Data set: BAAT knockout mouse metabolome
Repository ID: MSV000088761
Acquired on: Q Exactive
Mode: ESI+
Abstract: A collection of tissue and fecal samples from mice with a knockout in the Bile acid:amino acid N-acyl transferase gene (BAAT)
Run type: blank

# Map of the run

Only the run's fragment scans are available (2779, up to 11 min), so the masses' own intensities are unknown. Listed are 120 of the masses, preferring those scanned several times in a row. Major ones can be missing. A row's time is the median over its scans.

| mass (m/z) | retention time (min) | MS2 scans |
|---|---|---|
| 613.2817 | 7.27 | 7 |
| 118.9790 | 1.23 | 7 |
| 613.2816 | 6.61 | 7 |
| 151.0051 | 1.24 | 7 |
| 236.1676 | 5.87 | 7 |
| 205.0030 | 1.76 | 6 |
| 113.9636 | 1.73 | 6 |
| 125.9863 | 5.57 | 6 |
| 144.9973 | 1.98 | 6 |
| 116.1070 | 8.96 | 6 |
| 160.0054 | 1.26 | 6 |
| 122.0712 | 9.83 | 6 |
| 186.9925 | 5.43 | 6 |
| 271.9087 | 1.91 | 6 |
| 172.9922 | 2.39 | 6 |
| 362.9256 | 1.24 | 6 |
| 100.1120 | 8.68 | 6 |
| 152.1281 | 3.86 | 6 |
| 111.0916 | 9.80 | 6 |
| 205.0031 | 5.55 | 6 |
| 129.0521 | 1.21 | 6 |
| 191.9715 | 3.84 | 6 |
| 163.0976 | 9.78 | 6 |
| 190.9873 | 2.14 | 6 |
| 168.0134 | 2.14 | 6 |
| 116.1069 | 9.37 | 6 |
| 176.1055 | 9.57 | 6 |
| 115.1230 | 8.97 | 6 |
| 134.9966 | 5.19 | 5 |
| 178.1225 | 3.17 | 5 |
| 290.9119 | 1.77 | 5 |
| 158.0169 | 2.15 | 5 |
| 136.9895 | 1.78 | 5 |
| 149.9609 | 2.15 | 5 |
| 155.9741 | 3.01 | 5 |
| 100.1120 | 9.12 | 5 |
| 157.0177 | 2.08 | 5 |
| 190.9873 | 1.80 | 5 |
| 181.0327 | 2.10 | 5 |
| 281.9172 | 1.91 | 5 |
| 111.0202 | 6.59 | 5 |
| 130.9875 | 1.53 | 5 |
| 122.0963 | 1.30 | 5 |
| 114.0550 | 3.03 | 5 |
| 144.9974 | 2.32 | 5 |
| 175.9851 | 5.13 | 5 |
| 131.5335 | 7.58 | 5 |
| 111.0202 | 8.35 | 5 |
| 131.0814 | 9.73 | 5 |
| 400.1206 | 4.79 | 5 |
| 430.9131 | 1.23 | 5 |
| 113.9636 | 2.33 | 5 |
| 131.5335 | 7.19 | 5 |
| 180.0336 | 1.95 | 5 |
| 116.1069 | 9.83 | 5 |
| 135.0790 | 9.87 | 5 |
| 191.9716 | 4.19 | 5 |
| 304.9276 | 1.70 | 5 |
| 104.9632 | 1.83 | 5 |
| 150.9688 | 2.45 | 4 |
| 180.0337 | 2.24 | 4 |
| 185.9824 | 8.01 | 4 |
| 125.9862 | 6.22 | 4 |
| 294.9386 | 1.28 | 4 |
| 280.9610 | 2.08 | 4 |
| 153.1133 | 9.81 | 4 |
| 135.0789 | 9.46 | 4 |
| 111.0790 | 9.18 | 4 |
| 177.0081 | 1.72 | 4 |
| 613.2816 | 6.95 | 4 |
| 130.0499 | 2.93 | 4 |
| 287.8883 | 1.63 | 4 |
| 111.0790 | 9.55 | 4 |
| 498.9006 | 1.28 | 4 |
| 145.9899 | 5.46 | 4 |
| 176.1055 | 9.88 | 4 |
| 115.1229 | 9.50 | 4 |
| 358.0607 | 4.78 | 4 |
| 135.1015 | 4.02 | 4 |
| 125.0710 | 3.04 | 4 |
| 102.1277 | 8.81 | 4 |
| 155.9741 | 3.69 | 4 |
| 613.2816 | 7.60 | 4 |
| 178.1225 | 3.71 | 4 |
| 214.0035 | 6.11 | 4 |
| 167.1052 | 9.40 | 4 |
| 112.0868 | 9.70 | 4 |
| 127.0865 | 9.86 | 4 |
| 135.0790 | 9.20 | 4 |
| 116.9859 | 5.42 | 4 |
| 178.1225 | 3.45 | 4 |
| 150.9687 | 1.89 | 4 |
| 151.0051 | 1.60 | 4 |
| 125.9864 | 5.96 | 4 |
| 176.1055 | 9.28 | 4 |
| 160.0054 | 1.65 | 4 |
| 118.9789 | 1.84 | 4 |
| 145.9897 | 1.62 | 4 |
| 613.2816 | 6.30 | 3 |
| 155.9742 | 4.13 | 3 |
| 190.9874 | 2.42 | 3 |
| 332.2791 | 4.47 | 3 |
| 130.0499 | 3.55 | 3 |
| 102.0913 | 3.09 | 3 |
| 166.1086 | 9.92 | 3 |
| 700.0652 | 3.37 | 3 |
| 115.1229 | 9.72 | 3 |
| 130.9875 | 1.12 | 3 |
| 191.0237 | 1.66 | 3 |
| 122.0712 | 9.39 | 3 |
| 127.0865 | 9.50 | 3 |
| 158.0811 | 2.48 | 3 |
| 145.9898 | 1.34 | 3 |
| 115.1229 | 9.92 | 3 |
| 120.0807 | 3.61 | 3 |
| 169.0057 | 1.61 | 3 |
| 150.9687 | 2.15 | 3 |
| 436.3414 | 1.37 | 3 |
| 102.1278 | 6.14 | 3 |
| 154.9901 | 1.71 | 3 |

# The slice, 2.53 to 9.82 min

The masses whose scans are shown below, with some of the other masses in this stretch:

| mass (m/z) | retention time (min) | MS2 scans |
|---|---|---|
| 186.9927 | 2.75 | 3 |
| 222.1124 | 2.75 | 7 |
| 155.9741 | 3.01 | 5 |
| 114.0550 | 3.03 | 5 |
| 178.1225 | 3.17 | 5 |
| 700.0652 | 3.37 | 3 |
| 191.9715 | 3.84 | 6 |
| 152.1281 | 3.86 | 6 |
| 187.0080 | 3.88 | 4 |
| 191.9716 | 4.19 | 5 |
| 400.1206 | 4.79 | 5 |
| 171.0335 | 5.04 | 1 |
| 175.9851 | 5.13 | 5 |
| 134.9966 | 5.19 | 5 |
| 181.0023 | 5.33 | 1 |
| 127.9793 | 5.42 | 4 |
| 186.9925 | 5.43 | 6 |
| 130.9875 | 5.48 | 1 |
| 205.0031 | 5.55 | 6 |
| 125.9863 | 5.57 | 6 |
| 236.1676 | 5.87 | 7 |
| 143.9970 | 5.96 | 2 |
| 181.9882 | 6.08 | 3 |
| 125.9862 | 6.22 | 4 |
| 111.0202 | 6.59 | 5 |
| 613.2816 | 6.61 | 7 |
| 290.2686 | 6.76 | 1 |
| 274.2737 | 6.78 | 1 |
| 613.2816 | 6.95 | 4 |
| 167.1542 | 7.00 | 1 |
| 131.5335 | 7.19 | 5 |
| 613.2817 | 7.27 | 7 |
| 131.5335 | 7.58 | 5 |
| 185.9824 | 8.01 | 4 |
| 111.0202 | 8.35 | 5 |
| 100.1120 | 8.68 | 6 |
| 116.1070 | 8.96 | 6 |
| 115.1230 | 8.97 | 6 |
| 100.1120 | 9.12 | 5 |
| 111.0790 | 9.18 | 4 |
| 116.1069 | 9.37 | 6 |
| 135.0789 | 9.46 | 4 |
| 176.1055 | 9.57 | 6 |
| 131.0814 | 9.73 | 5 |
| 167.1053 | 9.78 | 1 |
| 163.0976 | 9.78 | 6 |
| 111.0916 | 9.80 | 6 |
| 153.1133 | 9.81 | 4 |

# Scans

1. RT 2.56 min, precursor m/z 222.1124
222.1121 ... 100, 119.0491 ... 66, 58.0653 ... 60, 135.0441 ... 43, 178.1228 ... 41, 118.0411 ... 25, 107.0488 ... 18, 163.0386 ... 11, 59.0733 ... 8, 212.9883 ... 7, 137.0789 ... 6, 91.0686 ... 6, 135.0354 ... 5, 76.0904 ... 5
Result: Composition C12H16NO3+; not identified further. (p = 1.00).
Assigned peaks: 222.1121 C12H16NO3+ precursor; 178.1228 C11H16NO+ loss of CO2; 163.0386 C9H7O3+ loss of C3H9N; 135.0441 C8H7O2+ loss of C4H9NO; 119.0491 C8H7O+; 118.0411 C8H6O+•; 107.0488 C7H7O+; 58.0653 C3H8N+

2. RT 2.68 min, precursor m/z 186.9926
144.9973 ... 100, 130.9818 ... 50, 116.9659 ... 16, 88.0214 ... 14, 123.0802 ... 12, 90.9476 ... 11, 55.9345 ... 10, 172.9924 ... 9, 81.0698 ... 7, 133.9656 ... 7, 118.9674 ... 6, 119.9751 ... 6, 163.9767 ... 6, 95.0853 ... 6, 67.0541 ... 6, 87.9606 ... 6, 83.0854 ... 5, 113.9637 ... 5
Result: No formula scored well. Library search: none.

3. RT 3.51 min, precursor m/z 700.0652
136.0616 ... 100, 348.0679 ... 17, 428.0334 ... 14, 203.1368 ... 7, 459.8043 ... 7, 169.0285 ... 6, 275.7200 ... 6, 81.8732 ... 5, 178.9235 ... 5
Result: Ion formula probably C17H29N5O19P3+. (p = 0.72).
Assigned peaks: 136.0616 C5H6N5+

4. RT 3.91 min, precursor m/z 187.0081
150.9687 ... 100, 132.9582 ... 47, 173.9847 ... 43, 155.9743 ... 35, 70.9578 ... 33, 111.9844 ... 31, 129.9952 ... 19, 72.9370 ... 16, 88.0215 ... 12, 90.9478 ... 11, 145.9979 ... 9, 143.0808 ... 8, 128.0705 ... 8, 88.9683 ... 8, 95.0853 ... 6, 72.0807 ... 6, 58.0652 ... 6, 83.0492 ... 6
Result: Likely inorganic or metal-containing ion. (p = 0.80)

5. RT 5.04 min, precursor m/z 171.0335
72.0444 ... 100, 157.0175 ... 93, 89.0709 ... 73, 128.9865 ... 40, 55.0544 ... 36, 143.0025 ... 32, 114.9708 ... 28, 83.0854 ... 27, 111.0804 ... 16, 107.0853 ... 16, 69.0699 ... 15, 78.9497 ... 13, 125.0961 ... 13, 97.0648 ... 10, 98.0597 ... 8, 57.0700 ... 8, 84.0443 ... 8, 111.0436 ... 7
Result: Likely calcium adduct ion: CaC6H11O3+. (p = 0.57)

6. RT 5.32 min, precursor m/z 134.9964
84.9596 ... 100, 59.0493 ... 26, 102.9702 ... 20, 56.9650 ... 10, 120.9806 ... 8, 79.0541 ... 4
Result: Likely calcium adduct ion: CaC2H7O4+. (p = 0.88)

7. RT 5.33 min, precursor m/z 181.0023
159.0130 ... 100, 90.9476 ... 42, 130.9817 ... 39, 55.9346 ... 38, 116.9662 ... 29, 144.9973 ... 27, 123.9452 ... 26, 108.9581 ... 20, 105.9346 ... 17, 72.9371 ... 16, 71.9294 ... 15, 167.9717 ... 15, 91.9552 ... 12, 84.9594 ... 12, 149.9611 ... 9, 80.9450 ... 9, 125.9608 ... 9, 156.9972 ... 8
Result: Likely inorganic or metal-containing ion. (p = 0.80)

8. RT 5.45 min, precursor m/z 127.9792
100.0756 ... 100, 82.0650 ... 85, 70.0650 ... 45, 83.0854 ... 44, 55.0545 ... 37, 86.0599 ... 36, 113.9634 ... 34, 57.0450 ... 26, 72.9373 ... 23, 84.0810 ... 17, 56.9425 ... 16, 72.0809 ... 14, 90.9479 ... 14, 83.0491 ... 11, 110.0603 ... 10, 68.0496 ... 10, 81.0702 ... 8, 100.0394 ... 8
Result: No formula scored well. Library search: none.

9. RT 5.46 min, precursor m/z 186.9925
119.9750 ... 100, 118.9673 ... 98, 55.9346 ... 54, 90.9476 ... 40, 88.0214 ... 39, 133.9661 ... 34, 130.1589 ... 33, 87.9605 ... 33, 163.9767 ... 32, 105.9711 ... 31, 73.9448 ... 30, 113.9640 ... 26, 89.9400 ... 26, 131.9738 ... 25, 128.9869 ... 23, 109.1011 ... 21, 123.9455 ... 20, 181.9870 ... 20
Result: Likely inorganic or metal-containing ion. (p = 0.80)

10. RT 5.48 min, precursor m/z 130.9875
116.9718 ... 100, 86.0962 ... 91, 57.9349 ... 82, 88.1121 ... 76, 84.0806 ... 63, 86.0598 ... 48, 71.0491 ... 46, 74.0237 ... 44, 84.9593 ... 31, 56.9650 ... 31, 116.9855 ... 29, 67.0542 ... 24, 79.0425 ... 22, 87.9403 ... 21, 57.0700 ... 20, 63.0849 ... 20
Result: No formula scored well. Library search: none.

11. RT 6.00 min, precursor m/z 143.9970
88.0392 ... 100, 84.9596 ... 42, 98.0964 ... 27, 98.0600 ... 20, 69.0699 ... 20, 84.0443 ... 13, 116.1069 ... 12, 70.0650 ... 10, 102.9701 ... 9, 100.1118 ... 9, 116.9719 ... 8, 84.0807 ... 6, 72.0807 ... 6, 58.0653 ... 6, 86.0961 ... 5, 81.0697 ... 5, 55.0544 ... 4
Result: No formula scored well. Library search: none.

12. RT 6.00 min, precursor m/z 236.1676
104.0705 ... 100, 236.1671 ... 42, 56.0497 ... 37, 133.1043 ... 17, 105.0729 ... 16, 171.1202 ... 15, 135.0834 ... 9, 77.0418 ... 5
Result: Formula candidates: C11H26NO2S+, score 0.87. The first would be C11H25NO2S as [M+H]+. Under C11H26NO2S+: fragments: 171.1202 C10H19S+, 135.0834 C6H15OS+, 133.1043 C7H17S+, 104.0705 C4H10NO2+, 77.0418 C3H9S+, 56.0497 C3H6N+. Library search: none.

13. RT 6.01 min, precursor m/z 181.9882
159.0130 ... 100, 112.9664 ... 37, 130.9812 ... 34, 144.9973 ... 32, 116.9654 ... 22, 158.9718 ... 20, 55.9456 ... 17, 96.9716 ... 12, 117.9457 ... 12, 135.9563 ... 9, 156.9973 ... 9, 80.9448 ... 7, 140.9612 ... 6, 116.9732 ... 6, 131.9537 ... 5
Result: Likely inorganic or metal-containing ion. (p = 0.80)

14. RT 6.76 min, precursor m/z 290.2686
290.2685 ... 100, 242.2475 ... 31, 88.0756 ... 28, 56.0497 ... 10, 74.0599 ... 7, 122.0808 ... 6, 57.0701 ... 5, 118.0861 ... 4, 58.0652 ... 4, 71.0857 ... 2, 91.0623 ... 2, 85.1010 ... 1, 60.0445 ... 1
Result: Likely formula C16H35NO3 ([M+H]+, ion C16H36NO3+). (p = 0.88).
Assigned peaks: 290.2685 C16H36NO3+ precursor; 242.2475 C15H32NO+ loss of CH4O2; 122.0808 C4H12NO3+; 118.0861 C5H12NO2+; 88.0756 C4H10NO+; 85.1010 C6H13+; 74.0599 C3H8NO+; 71.0857 C5H11+; 60.0445 C2H6NO+; 58.0652 C3H8N+; 57.0701 C4H9+; 56.0497 C3H6N+
Ranked candidates for C16H35NO3 [M+H]+: N,N-bis(2-hydroxyethyl)dodecan-1-amine oxide, CCCCCCCCCCCC[N+]([O-])(CCO)CCO, p=0.49; something else, p=0.51

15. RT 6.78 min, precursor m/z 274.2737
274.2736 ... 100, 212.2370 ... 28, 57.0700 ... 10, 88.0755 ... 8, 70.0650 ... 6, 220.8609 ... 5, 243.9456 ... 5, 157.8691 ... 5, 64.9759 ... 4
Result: [M+H]+ of C16H35NO2; a weak lead is Lauryldiethanolamine, CCCCCCCCCCCCN(CCO)CCO or something close to it. (p = 0.61).
Assigned peaks: 274.2736 C16H36NO2+ precursor; 212.2370 C14H30N+ loss of C2H6O2; 88.0755 C4H10NO+; 70.0650 C4H8N+; 57.0700 C4H9+

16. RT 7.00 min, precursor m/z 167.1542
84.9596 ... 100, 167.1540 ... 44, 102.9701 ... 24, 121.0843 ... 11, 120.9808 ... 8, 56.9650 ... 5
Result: Ion formula probably C10H19N2+. The call may need more than this one scan. Some main peaks are unassigned, so the spectrum may be mixed.

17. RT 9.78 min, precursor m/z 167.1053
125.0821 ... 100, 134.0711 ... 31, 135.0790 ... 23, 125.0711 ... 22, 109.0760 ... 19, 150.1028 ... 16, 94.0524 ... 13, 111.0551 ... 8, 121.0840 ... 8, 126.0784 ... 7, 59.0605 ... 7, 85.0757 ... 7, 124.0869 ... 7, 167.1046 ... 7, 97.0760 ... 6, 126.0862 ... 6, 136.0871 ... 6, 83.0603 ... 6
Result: Mass differences fit CH4O to 135.0790. Low-mass fragments fit 150.1028 C8H12N3+, 136.0871 C7H10N3+, 125.0821 C5H9N4+, 125.0711 C6H9N2O+, 124.0869 C6H10N3+, 111.0551 C5H7N2O+, 109.0760 C6H9N2+, 97.0760 C5H9N2+, 59.0605 C2H7N2+. No formula scored well. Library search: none.

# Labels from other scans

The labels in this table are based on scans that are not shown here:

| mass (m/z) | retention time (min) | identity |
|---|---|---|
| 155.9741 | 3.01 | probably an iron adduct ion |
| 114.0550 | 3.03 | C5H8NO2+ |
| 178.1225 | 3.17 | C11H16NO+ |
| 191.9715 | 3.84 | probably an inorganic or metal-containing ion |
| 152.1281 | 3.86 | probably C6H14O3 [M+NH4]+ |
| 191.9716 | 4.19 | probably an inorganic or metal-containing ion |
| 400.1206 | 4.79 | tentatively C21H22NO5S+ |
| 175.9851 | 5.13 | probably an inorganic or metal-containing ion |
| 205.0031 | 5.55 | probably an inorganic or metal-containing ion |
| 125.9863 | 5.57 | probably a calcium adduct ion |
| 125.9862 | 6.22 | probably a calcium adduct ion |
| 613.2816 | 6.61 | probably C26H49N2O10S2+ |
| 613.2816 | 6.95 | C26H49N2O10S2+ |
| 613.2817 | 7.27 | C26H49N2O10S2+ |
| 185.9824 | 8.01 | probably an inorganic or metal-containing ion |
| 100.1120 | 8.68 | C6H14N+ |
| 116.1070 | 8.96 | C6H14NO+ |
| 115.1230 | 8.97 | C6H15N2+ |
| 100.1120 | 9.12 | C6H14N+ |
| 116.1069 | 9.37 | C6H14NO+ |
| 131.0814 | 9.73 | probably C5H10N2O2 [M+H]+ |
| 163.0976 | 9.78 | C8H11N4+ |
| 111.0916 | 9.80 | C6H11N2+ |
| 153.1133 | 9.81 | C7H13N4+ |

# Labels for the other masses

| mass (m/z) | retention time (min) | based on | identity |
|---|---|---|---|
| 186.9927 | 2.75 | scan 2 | unknown |
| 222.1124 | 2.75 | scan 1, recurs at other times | C12H16NO3+ (perhaps background, or a peak's tail) |
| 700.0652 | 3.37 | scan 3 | tentatively C17H29N5O19P3+ |
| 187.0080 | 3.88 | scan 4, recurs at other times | probably an inorganic or metal-containing ion (perhaps background, or a peak's tail) |
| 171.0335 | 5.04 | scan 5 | probably a calcium adduct ion |
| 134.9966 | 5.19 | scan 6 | probably a calcium adduct ion |
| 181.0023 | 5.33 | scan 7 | probably an inorganic or metal-containing ion |
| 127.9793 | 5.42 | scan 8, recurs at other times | unknown (perhaps background, or a peak's tail) |
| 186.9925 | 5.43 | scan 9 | probably an inorganic or metal-containing ion |
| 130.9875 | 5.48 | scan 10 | unknown |
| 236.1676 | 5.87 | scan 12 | unknown |
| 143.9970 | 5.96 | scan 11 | unknown |
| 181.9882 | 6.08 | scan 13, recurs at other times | probably an inorganic or metal-containing ion (perhaps background, or a peak's tail) |
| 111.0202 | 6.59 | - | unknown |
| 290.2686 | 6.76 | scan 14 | probably C16H35NO3 [M+H]+ |
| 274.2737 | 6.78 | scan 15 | tentatively Lauryldiethanolamine or an isomer, C16H35NO2 [M+H]+, usually a lab contaminant |
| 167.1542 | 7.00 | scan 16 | tentatively C10H19N2+ (the spectrum may be mixed) |
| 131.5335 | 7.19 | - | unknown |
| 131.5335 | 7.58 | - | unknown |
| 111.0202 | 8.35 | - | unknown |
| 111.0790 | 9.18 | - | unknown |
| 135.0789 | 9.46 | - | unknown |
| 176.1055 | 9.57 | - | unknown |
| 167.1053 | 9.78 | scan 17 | unknown |